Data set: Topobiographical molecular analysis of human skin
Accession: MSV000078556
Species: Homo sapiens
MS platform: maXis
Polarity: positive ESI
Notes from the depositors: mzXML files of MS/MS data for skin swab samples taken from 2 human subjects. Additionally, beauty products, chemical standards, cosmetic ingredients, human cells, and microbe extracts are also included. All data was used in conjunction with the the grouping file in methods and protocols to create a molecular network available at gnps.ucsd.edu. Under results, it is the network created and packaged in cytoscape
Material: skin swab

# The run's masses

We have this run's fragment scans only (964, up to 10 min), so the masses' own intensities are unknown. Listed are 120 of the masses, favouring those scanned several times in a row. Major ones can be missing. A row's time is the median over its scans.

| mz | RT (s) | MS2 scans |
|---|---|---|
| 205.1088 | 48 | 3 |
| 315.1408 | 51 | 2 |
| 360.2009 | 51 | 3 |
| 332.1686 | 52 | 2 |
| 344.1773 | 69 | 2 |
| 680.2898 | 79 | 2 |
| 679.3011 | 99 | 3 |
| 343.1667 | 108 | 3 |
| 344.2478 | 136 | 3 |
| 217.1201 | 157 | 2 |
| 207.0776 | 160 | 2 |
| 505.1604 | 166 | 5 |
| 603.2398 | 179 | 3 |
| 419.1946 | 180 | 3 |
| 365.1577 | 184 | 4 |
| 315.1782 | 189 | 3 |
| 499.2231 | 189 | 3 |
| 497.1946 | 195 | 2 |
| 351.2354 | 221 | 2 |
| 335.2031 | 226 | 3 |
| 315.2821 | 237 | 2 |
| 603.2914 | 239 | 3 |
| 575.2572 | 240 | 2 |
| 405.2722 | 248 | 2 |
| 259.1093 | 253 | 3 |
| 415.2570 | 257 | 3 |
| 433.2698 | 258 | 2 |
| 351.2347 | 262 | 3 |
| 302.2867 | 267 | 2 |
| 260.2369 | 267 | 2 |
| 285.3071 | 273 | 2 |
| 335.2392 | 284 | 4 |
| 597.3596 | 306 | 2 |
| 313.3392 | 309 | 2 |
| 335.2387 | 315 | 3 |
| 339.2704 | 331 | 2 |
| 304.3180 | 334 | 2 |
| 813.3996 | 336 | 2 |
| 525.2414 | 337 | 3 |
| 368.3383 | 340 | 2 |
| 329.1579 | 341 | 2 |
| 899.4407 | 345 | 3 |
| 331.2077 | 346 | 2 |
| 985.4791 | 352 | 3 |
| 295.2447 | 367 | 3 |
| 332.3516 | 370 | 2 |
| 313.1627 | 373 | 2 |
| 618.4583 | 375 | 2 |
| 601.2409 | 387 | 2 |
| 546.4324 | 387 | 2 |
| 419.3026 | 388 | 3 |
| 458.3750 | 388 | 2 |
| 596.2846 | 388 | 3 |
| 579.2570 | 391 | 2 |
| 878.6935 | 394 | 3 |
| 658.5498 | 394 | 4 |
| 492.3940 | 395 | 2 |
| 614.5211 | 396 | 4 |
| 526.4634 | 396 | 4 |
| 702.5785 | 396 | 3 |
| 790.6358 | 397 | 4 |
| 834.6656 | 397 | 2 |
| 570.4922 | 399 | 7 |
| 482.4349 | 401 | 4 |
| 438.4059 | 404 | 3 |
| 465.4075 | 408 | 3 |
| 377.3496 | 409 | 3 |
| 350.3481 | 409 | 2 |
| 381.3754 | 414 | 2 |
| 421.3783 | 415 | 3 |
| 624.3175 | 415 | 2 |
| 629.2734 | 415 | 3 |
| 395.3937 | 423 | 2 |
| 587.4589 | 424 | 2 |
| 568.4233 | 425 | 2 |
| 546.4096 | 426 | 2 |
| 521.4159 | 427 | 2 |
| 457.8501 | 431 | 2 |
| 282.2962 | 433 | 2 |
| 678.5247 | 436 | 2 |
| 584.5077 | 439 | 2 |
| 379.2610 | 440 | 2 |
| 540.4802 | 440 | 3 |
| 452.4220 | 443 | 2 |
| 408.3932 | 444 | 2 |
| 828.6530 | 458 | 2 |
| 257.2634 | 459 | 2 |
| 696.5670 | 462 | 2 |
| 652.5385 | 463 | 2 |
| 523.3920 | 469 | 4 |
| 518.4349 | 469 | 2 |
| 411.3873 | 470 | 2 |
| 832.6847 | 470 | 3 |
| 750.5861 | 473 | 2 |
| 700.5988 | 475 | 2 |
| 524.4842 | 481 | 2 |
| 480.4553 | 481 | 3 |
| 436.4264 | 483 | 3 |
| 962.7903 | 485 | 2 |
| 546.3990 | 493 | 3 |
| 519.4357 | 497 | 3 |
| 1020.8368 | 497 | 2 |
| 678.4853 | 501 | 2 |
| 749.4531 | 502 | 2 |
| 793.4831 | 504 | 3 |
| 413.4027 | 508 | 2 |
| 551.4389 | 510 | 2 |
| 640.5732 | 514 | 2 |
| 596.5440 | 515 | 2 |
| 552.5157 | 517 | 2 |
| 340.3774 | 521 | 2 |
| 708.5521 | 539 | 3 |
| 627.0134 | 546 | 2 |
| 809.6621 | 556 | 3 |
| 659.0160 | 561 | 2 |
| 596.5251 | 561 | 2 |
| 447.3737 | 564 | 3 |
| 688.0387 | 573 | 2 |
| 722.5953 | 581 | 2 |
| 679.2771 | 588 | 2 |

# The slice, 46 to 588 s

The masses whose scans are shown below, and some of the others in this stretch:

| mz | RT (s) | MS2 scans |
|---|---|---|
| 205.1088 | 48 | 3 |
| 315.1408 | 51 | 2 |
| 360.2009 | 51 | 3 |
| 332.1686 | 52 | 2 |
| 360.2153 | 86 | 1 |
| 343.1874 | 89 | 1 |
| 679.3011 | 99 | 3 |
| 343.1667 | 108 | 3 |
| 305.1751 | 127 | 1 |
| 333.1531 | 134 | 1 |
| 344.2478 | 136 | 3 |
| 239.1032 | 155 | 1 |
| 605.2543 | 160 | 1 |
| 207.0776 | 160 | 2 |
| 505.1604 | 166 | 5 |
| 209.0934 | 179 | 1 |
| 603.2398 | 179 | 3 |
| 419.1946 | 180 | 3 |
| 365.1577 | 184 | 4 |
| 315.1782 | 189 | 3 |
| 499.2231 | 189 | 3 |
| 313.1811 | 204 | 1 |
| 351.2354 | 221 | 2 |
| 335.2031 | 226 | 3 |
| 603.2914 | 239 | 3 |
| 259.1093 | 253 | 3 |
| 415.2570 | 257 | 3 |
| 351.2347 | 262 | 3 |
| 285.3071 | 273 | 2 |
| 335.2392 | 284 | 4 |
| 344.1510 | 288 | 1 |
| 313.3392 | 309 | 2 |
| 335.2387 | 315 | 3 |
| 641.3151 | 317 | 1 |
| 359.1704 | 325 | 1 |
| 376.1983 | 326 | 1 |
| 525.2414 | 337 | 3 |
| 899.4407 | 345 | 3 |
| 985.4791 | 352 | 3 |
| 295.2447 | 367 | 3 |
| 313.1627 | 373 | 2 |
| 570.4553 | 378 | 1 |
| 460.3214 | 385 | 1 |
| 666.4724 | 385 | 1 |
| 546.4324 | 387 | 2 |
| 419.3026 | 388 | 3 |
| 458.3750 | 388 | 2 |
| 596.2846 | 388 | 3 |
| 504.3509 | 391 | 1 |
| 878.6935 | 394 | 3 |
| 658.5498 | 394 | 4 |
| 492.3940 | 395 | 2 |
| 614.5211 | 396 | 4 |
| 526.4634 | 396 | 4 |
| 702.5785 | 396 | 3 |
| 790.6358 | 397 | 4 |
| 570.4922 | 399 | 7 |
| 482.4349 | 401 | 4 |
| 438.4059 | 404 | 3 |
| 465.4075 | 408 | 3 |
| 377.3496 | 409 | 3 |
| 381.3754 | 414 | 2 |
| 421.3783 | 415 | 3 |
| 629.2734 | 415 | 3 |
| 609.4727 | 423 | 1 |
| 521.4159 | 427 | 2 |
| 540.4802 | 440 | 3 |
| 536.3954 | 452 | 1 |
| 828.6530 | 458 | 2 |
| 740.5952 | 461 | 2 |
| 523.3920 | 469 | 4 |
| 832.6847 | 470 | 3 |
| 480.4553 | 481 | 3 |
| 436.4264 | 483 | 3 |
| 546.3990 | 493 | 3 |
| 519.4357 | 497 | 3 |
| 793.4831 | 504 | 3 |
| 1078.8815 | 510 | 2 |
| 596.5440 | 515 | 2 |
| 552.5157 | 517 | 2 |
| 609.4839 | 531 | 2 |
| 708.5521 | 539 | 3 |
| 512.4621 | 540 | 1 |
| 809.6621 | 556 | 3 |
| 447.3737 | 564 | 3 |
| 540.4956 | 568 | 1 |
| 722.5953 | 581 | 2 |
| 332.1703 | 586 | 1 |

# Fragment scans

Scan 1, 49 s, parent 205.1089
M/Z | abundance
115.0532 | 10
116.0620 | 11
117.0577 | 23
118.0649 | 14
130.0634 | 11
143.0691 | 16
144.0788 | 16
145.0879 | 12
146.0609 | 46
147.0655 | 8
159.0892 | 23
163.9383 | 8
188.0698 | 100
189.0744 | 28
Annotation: Likely calcium adduct ion: CaC6H19N3O2+. This scan alone may not settle the call.

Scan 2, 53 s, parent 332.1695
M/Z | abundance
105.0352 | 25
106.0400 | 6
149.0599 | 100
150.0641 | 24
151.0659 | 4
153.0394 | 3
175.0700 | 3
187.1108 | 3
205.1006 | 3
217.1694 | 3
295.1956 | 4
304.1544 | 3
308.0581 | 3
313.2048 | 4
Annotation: Tentative composition C15H26NO7+. This spectrum alone may not be enough to confirm it.

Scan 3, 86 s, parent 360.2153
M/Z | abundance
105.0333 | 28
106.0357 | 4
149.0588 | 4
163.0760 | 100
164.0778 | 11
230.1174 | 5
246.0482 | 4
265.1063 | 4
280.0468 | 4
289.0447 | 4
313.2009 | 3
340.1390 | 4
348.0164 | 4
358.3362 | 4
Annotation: Tentative composition C21H30NO4+. This ion alone may not settle the call.

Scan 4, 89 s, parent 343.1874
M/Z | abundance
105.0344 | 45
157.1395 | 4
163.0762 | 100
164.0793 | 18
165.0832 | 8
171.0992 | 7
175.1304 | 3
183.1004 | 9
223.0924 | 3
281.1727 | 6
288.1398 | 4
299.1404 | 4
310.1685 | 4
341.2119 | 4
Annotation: Tentative composition C21H27O4+. This scan alone may not settle the call.

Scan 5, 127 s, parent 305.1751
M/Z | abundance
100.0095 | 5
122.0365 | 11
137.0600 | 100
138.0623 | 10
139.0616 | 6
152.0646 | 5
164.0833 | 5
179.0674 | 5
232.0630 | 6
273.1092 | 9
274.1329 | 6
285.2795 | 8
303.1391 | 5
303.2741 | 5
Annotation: Tentative composition C18H25O4+.

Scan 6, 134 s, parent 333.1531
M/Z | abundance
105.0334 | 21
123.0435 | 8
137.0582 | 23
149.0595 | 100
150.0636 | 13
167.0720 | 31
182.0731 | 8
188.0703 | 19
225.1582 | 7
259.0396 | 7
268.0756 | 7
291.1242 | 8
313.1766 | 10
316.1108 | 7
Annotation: Tentative composition C15H25O8+. This scan alone may not settle the call.

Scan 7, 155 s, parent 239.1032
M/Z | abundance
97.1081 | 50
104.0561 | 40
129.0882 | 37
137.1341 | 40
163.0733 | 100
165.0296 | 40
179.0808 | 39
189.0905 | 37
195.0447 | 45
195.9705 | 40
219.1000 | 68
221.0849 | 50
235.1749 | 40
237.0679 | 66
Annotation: Tentative composition C11H15N2O4+. This scan alone may not settle the call.

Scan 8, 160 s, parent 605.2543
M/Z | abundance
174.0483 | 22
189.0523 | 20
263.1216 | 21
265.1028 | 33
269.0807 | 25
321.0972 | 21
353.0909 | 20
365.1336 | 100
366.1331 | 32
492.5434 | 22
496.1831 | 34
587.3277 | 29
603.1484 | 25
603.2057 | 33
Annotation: Tentative composition C29H42NaO12+. This ion alone may not settle the call.

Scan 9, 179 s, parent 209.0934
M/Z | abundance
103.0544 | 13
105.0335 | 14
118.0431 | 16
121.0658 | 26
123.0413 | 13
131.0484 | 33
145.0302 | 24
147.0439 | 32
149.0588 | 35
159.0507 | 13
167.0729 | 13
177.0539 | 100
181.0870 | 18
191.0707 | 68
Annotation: Tentative composition C10H13N2O3+. This scan alone may not settle the call.

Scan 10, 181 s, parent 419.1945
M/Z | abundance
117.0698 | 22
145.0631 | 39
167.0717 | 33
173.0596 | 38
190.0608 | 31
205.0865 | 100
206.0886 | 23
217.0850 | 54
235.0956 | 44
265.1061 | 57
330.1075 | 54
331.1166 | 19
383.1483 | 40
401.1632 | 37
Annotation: Reads as metal adduct ion.

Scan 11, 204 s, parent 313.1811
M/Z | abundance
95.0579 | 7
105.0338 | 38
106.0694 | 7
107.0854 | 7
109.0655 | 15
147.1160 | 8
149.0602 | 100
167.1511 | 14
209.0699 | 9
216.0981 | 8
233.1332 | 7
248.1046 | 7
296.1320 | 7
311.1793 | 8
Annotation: Assigned ions: 233.1332 C18H17+, 149.0602 C9H9O2+, 147.1160 C11H15+, 109.0655 C7H9O+, 107.0854 C8H11+, 105.0338 C7H5O+. Tentative composition C20H25O3+.

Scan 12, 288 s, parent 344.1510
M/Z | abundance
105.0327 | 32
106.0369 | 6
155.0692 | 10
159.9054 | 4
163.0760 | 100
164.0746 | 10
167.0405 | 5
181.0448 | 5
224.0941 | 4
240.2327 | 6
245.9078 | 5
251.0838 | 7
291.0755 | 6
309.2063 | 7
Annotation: Tentative composition C19H22NO5+.

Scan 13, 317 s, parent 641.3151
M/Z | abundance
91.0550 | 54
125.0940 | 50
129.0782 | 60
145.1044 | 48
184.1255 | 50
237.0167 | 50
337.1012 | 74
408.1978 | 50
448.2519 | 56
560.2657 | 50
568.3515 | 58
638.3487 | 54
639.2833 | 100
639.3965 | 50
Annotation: Tentative composition C30H50NaO13+. This ion alone may not settle the call.

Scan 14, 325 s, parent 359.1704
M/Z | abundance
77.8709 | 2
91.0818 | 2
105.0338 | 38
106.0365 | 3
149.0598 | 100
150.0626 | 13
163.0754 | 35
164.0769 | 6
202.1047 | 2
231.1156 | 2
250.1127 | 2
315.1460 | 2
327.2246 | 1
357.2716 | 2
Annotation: Tentative composition C17H27O8+. This ion alone may not settle the call.

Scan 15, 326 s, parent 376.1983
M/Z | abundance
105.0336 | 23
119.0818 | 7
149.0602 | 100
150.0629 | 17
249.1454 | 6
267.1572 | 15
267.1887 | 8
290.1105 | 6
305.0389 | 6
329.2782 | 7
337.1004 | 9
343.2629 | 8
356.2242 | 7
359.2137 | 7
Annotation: C17H30NO8+; most likely C17H26O8 as [M+NH4]+. No structure assigned. This scan alone may not settle the call.

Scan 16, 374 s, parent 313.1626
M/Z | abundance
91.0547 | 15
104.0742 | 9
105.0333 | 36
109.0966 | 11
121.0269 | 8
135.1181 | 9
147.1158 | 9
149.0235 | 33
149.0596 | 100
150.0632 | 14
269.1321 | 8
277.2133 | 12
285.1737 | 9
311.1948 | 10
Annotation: Tentative composition C14H26NaO6+. This spectrum alone may not be enough to confirm it.

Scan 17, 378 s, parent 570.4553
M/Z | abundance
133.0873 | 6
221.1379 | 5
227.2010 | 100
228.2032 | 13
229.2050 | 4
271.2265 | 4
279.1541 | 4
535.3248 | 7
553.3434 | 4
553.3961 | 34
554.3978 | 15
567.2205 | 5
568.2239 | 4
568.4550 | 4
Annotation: Tentative composition C29H64NO9+. This spectrum alone may not be enough to confirm it.
Ranked candidates for C29H60O9 [M+NH4]+: CCCCCCCCCCCCCOCCOCCOCCOCCOCCOCCOCCOCCO: 23%; CCCCCCCCCCCC(C)OCCOCCOCCOCCOCCOCCOCCOCCO: 8%; CC(C)CCCCCCCCCCOCCOCCOCCOCCOCCOCCOCCOCCO: 3%; not listed: 66%

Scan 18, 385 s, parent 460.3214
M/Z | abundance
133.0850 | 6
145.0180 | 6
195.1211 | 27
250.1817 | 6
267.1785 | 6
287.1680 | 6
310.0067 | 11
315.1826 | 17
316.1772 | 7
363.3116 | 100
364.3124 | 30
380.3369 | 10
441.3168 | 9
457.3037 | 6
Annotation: Tentative composition C22H47NNaO7+. This ion alone may not settle the call.

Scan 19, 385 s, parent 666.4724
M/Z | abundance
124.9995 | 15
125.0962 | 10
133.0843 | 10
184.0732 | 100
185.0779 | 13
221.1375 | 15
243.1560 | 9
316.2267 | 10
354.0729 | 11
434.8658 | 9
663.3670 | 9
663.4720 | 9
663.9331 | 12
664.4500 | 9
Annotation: Fragment formulas: 316.2267 C20H30NO2+, 125.0962 C8H13O+, 124.9995 C2H6O4P+. A weak lead: PS O-28:0, C34H68NO9P, [M+H]+.

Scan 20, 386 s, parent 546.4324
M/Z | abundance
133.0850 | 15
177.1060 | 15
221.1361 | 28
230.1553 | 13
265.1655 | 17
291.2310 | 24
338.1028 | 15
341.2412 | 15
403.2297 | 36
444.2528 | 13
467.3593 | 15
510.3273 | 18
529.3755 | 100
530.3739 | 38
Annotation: Tentative composition C30H60NO7+. This scan alone may not settle the call.

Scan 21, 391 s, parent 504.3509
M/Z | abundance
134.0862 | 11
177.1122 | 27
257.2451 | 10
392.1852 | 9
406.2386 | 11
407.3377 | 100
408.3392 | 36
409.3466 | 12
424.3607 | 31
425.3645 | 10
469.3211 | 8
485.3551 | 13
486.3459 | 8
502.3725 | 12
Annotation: Tentative composition C24H51NNaO8+. This ion alone may not settle the call.

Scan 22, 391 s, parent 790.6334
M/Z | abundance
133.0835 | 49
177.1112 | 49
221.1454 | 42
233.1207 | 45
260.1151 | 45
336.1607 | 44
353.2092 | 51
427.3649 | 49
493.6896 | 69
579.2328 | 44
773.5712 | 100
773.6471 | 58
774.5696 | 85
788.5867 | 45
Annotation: Tentative composition C44H89NO8P+. This scan alone may not settle the call.

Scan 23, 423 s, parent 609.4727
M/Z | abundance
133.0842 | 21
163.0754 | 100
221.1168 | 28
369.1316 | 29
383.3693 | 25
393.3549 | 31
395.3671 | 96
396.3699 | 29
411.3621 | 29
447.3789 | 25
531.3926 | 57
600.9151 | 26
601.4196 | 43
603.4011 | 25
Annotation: Tentative composition C34H66NaO7+. This ion alone may not settle the call.

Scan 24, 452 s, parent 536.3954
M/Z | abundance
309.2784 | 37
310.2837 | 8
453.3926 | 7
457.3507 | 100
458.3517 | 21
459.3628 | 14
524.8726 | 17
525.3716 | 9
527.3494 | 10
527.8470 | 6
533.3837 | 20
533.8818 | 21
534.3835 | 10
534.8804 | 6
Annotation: Tentative composition C31H54NO6+.

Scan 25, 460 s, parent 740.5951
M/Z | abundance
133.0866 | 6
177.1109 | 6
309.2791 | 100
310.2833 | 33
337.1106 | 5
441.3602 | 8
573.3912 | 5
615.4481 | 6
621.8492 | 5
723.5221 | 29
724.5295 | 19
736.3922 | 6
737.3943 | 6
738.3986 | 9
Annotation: Tentative composition C43H83NO6P+. This ion alone may not settle the call.

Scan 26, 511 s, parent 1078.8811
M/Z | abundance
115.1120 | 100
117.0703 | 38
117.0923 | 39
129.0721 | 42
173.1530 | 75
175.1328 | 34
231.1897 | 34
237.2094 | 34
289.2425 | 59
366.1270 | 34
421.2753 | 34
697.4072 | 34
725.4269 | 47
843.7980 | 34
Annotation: Assigned product ions: 173.1530 C10H21O2+, 115.1120 C7H15O+. Tentative composition C71H116NO6+.

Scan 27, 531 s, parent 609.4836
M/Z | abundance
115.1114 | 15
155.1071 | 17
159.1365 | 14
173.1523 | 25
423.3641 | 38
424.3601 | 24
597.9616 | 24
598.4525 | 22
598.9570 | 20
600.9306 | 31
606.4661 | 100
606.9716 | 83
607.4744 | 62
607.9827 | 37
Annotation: Tentative composition C35H65N2O6+. This ion alone may not settle the call.

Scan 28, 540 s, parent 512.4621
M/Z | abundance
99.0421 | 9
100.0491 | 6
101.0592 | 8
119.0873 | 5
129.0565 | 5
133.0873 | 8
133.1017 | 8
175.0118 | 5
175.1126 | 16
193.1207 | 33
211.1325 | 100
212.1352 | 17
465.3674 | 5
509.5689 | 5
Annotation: Tentative composition C31H62NO4+. This scan alone may not settle the call.

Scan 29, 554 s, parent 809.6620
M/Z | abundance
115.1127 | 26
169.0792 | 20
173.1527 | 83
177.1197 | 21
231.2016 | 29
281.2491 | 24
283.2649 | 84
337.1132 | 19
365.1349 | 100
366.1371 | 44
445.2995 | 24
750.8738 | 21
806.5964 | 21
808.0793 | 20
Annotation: Tentative composition C56H86N2Na+. This ion alone may not settle the call.

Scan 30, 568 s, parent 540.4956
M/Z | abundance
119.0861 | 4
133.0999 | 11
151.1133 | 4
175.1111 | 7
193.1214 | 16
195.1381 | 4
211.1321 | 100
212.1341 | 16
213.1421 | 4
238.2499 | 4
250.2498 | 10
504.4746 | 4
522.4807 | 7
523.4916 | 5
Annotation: Tentative composition C33H66NO4+. This scan alone may not settle the call.

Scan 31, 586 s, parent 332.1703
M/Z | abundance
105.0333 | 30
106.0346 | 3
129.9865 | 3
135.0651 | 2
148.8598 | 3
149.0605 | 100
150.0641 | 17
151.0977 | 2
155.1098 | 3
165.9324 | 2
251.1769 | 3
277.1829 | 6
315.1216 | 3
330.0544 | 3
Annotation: Tentative composition C15H26NO7+. This spectrum alone may not be enough to confirm it.

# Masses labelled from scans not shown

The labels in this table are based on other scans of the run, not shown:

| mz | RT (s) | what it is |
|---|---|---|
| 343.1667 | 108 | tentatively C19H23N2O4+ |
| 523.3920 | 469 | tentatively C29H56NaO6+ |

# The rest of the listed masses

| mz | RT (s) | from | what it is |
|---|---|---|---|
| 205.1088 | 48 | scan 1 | probably a calcium adduct ion |
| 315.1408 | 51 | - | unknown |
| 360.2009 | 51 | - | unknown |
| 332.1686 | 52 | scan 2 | tentatively C15H26NO7+ |
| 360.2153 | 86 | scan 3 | tentatively C21H30NO4+ |
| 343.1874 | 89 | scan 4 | tentatively C21H27O4+ |
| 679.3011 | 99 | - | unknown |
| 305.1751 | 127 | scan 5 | tentatively C18H25O4+ |
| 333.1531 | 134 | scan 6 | tentatively C15H25O8+ |
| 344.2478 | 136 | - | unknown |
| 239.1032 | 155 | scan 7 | tentatively C11H15N2O4+ |
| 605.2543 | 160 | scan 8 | tentatively C29H42NaO12+ |
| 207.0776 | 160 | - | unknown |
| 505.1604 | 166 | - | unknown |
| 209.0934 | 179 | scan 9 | tentatively C10H13N2O3+ |
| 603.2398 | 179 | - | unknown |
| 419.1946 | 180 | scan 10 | probably a metal adduct ion |
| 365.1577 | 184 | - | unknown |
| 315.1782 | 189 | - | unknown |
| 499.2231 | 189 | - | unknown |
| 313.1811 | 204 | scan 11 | tentatively C20H25O3+ |
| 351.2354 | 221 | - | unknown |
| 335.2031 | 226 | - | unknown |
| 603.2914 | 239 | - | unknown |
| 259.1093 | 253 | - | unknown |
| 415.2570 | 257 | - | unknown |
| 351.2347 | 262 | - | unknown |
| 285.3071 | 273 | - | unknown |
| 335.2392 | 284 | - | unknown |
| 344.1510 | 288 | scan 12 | tentatively C19H22NO5+ |
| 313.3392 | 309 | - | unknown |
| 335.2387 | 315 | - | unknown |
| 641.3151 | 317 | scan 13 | tentatively C30H50NaO13+ |
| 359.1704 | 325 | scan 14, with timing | probably [M+H]+ of the molecule that gives 376.1983 (C17H26O8) |
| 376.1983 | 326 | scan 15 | probably C17H26O8 [M+NH4]+ |
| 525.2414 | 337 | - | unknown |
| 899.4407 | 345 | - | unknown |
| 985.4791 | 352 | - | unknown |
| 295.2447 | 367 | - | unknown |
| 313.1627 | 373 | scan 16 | tentatively C14H26NaO6+ |
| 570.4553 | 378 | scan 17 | tentatively C29H64NO9+ |
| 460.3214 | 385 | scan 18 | tentatively C22H47NNaO7+ |
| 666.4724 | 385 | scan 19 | tentatively PS O-28:0, C34H68NO9P [M+H]+ |
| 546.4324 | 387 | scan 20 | tentatively C30H60NO7+, in a PEG-type series, so probably a contaminant |
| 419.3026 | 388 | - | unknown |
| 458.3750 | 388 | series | probably an ethoxylated polymer, one of a series 44.026 Da apart in neutral mass |
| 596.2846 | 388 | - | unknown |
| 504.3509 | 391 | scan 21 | tentatively C24H51NNaO8+ |
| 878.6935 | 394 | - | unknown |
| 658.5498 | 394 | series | probably an ethoxylated polymer, one of a series 44.026 Da apart in neutral mass |
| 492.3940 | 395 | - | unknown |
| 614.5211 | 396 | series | probably an ethoxylated polymer, one of a series 44.026 Da apart in neutral mass |
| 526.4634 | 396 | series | probably an ethoxylated polymer, one of a series 44.026 Da apart in neutral mass |
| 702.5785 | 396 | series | probably an ethoxylated polymer, one of a series 44.026 Da apart in neutral mass |
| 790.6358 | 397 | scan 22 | tentatively C44H89NO8P+ |
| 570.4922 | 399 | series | probably an ethoxylated polymer, one of a series 44.026 Da apart in neutral mass |
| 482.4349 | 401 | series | probably an ethoxylated polymer, one of a series 44.026 Da apart in neutral mass |
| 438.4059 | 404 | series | probably an ethoxylated polymer, one of a series 44.026 Da apart in neutral mass |
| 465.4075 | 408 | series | probably an ethoxylated polymer, one of a series 44.026 Da apart in neutral mass |
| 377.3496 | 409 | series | probably an ethoxylated polymer, one of a series 44.026 Da apart in neutral mass |
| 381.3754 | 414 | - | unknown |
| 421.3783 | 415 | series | probably an ethoxylated polymer, one of a series 44.026 Da apart in neutral mass |
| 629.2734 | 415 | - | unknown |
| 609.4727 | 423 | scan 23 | tentatively C34H66NaO7+, in a PEG-type series, so probably a contaminant |
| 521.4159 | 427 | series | probably an ethoxylated polymer, one of a series 44.026 Da apart in neutral mass |
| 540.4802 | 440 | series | probably an ethoxylated polymer, one of a series 44.026 Da apart in neutral mass |
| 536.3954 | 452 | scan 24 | tentatively C31H54NO6+ |
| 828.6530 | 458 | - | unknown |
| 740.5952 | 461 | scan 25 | tentatively C43H83NO6P+ |
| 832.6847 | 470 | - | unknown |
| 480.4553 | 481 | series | probably an ethoxylated polymer, one of a series 44.026 Da apart in neutral mass |
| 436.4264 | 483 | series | probably an ethoxylated polymer, one of a series 44.026 Da apart in neutral mass |
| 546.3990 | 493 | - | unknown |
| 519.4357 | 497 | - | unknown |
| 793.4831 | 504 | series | probably an ethoxylated polymer, one of a series 44.026 Da apart in neutral mass |
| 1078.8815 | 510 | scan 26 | tentatively C71H116NO6+ |
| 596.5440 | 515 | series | probably an ethoxylated polymer, one of a series 44.026 Da apart in neutral mass |
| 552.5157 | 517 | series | probably an ethoxylated polymer, one of a series 44.026 Da apart in neutral mass |
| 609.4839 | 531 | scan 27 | tentatively C35H65N2O6+ |
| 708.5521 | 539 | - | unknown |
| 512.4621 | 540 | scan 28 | tentatively C31H62NO4+ |
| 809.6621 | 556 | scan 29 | tentatively C56H86N2Na+ |
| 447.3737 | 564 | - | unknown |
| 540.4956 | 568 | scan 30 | tentatively C33H66NO4+ |
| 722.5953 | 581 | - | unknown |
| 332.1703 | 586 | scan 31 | tentatively C15H26NO7+ |

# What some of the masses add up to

- At 326 s, 2 masses probably come from one molecule, C17H26O8: 376.1983 [M+NH4]+ and 359.1704 [M+H]+.